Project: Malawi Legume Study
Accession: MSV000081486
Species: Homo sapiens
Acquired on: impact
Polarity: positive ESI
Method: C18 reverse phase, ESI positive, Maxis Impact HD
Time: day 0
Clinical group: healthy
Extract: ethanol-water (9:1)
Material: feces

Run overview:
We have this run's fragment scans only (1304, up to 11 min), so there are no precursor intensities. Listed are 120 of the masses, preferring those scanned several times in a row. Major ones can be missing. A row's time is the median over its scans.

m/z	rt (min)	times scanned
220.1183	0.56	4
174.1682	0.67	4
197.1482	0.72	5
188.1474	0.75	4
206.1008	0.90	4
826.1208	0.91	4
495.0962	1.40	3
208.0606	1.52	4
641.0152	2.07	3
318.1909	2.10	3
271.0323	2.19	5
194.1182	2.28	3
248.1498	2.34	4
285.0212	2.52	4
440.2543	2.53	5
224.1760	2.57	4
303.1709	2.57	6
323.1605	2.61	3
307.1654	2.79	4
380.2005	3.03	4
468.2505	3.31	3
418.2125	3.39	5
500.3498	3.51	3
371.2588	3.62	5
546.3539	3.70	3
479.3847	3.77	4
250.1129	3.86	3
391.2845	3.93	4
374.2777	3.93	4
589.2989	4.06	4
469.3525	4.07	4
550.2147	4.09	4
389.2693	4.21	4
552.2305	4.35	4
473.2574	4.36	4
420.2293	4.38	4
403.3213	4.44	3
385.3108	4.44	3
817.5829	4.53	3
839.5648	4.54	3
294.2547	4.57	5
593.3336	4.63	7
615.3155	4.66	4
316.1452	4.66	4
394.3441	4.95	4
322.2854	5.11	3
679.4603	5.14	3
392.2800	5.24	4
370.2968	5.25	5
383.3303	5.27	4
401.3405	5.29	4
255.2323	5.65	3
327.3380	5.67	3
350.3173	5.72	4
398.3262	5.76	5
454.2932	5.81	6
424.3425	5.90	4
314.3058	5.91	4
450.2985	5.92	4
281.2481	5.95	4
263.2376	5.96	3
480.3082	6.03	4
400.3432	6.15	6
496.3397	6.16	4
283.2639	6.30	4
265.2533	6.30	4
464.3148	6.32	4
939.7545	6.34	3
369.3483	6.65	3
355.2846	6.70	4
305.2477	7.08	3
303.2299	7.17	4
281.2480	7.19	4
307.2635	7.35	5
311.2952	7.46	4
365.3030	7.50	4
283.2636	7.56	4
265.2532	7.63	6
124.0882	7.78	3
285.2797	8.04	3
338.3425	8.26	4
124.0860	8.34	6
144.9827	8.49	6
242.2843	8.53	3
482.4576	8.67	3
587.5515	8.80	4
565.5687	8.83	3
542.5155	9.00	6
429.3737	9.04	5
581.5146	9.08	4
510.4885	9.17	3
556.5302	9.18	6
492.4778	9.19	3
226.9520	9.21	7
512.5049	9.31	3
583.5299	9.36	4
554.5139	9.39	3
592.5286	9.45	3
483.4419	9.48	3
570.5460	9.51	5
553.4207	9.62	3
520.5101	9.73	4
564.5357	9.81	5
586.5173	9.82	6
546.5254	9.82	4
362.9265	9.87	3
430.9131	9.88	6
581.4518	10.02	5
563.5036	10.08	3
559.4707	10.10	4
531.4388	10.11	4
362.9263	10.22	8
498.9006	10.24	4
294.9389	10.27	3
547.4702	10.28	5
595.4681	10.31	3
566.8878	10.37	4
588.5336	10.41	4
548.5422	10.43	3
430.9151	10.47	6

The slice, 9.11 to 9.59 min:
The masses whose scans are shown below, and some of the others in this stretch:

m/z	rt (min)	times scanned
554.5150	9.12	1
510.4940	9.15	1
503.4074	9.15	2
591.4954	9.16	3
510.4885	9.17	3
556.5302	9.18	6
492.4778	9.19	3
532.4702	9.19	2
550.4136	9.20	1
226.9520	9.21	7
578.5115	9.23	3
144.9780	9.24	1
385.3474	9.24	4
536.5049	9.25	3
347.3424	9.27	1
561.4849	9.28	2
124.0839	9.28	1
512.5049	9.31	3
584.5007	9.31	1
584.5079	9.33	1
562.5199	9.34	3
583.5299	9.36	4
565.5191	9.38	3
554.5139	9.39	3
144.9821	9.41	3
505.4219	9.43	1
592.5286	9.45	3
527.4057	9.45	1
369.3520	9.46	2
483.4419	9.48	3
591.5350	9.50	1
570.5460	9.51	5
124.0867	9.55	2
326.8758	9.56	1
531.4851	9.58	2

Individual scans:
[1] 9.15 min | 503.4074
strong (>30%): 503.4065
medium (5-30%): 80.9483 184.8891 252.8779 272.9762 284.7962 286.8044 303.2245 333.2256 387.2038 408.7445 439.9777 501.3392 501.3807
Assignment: Ion formula C30H56NaO4+; adduct and structure open. This ion alone may not settle the call.

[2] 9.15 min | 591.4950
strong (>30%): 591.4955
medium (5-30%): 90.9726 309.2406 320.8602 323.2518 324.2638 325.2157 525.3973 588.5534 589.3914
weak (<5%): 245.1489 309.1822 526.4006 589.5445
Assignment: Best ion formula, uncertain: C35H68NaO5+. This ion alone may not settle the call.

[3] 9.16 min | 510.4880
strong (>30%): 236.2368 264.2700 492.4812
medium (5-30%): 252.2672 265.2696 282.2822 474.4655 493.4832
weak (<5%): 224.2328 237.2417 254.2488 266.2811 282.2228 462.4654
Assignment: Ion formula C32H64NO3+; adduct and structure open. A better scan would help confirm this.

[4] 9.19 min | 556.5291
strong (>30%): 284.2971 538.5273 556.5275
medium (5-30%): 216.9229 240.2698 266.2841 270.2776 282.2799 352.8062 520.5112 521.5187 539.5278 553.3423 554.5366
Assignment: Ion formula C34H70NO4+; adduct and structure open. A better scan would help confirm this.

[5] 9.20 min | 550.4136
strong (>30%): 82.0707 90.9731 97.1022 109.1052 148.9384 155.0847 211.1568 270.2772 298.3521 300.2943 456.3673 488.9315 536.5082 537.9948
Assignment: Low-mass fragments fit 155.0847 C12H11+. Formula: undetermined. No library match.

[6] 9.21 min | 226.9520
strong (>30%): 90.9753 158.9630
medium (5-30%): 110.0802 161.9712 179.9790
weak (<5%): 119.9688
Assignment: Likely salt cluster ion.

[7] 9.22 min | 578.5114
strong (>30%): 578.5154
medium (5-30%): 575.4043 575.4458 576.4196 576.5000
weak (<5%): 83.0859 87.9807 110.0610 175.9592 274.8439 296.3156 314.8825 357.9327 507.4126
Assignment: Low-mass fragments fit 83.0859 C6H11+. Formula: undetermined. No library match.

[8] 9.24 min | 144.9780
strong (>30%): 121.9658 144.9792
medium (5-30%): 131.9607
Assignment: Likely inorganic or metal-containing ion.

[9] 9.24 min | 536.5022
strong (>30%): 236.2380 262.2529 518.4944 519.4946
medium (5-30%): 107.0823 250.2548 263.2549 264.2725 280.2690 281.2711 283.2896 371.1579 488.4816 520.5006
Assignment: C34H66NO3+; most likely C34H65NO3 as [M+H]+. No structure assigned. A better scan would help confirm this.
Fragment ions:
- 236.2380: C16H30N+
- 262.2529: C18H32N+
- 488.4816: C33H62NO+ (CH4O2 lost)
- 518.4944: C34H64NO2+ (H2O lost)

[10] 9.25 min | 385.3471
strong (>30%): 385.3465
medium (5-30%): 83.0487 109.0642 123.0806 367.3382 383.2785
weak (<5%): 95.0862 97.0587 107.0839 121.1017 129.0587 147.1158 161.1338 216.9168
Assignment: Ion formula C27H45O+; adduct and structure open.
Fragment ions:
- 83.0487: C5H7O+
- 95.0862: C7H11+
- 109.0642: C7H9O+
- 121.1017: C9H13+
- 123.0806: C8H11O+
- 147.1158: C11H15+
- 385.3465: C27H45O+ (precursor)

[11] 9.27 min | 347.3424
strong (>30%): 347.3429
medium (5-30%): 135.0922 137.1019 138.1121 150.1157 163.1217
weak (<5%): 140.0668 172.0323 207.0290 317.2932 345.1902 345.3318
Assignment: Best ion formula, uncertain: C23H43N2+.

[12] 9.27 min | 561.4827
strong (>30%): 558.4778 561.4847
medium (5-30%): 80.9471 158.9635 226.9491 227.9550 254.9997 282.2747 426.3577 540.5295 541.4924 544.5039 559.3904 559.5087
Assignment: Best ion formula, uncertain: C34H66NaO4+. This ion alone may not settle the call. Much of the strong signal is not assigned to this ion.

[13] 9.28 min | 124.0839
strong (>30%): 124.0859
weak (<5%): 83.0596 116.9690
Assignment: Best ion formula, uncertain: C4H11N3Na+. A better scan would help confirm this.
Fragment ions:
- 83.0596: C4H7N2+

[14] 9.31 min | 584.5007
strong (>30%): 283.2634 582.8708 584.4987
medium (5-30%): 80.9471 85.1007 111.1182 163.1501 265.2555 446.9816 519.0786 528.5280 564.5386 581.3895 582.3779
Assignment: Ion formula C36H67NNaO3+; adduct and structure open. This ion alone may not settle the call. Much of the strong signal is not assigned to this ion.

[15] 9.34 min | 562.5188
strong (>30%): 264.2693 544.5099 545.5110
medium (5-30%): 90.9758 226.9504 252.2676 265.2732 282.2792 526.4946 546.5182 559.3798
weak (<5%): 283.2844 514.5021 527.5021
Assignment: [M+H]+ of Cer 18:1;O2/18:2, C36H67NO3 (rule-based lipid annotation).
Fragment ions:
- 252.2676: C17H34N+
- 264.2693: C18H34N+
- 282.2792: C18H36NO+
- 544.5099: C36H66NO2+ (H2O lost)

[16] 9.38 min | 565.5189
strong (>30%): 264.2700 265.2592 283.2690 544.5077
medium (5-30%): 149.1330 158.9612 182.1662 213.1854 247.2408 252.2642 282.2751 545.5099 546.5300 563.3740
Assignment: Best ion formula, uncertain: C36H69O4+. Much of the strong signal is not assigned to this ion.

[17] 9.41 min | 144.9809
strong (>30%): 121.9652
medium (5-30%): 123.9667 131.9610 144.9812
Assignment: Likely inorganic or metal-containing ion.

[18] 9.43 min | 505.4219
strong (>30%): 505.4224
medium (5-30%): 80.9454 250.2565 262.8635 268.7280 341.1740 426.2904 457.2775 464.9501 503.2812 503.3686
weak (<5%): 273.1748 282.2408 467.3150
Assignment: Best ion formula, uncertain: C30H58NaO4+. This ion alone may not settle the call.

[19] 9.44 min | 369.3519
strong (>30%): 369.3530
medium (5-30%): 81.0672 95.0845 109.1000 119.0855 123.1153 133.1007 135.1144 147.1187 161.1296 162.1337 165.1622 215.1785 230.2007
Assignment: Ion formula C27H45+; adduct and structure open.

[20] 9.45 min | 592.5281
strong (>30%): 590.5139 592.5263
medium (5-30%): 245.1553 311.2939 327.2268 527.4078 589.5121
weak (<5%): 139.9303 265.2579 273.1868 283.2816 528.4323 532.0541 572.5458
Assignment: Best ion formula, uncertain: C37H70NO4+. A better scan would help confirm this.

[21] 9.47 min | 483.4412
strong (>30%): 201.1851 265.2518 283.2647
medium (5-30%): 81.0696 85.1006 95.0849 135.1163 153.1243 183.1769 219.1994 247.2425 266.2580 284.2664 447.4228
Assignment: [M+H]+ of C30H58O4; a weak lead is 12-dodecanoyloxyoctadecanoic acid, CCCCCCCCCCCC(=O)OC(CCCCCC)CCCCCCCCCCC(=O)O or something close to it. Likely class: Fatty Acyls.
Fragment ions:
- 81.0696: C6H9+
- 85.1006: C6H13+
- 95.0849: C7H11+
- 135.1163: C10H15+
- 201.1851: C12H25O2+
- 247.2425: C18H31+
- 265.2518: C18H33O+
Ranked candidates for C30H58O4 [M+H]+:
- FAHFA 30:0, CCCCCCCCCCCC(=O)OC(CCCCCCCCC)CCCCCCCC(=O)O (0.10)
- 12-dodecanoyloxyoctadecanoic acid, CCCCCCCCCCCC(=O)OC(CCCCCC)CCCCCCCCCCC(=O)O (0.10)
- 10-dodecanoyloxyoctadecanoic acid, CCCCCCCCCCCC(=O)OC(CCCCCCCC)CCCCCCCCC(=O)O (0.04)
- other (0.76)

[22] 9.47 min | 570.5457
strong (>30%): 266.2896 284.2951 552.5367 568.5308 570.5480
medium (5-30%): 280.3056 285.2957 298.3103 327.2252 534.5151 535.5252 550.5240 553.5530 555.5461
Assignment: Likely the lipid Cer 35:0;O3 (C35H71NO4, [M+H]+).

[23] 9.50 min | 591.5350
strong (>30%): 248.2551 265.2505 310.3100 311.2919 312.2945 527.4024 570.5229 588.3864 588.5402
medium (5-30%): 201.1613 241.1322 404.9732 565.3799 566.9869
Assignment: Ion formula C38H71O4+; adduct and structure open. A better scan would help confirm this. Much of the strong signal is not assigned to this ion.

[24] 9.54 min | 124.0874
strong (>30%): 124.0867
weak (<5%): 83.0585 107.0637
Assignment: Ion formula C6H10N3+; adduct and structure open. A better scan would help confirm this.

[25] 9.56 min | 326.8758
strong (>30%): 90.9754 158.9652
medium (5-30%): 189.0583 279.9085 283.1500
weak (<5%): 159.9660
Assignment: Reads as salt cluster ion (C2H6O6Cl2Na4K+).

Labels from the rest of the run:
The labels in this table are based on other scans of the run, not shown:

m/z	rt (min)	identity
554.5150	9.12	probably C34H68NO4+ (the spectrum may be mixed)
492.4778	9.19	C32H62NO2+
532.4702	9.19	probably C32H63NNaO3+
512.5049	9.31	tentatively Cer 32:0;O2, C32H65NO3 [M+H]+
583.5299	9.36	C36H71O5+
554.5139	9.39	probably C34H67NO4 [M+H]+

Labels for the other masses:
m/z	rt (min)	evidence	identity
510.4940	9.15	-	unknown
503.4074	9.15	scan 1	probably C30H56NaO4+
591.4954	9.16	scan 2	tentatively C35H68NaO5+
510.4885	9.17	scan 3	probably C32H64NO3+
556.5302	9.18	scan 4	probably C34H70NO4+
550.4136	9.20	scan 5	unknown
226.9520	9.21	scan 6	probably a salt cluster ion
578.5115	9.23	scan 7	unknown
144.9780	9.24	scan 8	probably an inorganic or metal-containing ion
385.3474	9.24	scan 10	C27H45O+
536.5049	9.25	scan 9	probably C34H65NO3 [M+H]+
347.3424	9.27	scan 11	tentatively C23H43N2+
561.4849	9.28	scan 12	tentatively C34H66NaO4+ (the spectrum may be mixed)
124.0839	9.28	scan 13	tentatively C4H11N3Na+
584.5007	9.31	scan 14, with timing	probably [M+Na]+ of the molecule that gives 562.5199 (Cer 18:1;O2/18:2)
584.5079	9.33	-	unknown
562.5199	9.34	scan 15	Cer 18:1;O2/18:2, C36H67NO3 [M+H]+
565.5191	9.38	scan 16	tentatively C36H69O4+ (the spectrum may be mixed)
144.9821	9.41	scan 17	probably an inorganic or metal-containing ion
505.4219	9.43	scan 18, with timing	probably [M+Na]+ of the molecule that gives 483.4419 (tentatively 12-dodecanoyloxyoctadecanoic acid or an isomer)
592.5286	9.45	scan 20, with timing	tentatively C37H70NO4+, though it may just be [M+Na]+ of the molecule that gives 570.5460 (likely Cer 35:0;O3)
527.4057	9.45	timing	probably [M+2Na-H]+ of the molecule that gives 483.4419 (tentatively 12-dodecanoyloxyoctadecanoic acid or an isomer)
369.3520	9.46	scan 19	probably C27H45+
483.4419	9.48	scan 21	tentatively 12-dodecanoyloxyoctadecanoic acid or an isomer, C30H58O4 [M+H]+
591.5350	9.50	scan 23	probably C38H71O4+ (the spectrum may be mixed)
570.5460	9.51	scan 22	likely Cer 35:0;O3, C35H71NO4 [M+H]+
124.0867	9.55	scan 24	probably C6H10N3+
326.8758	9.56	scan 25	probably a salt cluster ion
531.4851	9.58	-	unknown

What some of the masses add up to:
- At 9.34 min, 2 masses probably come from one molecule, Cer 18:1;O2/18:2 (C36H67NO3): 562.5199 [M+H]+ and 584.5007 [M+Na]+.
- At 9.48 min, 3 masses probably come from one molecule, tentatively 12-dodecanoyloxyoctadecanoic acid or an isomer (C30H58O4): 483.4419 [M+H]+, 505.4219 [M+Na]+ and 527.4057 [M+2Na-H]+.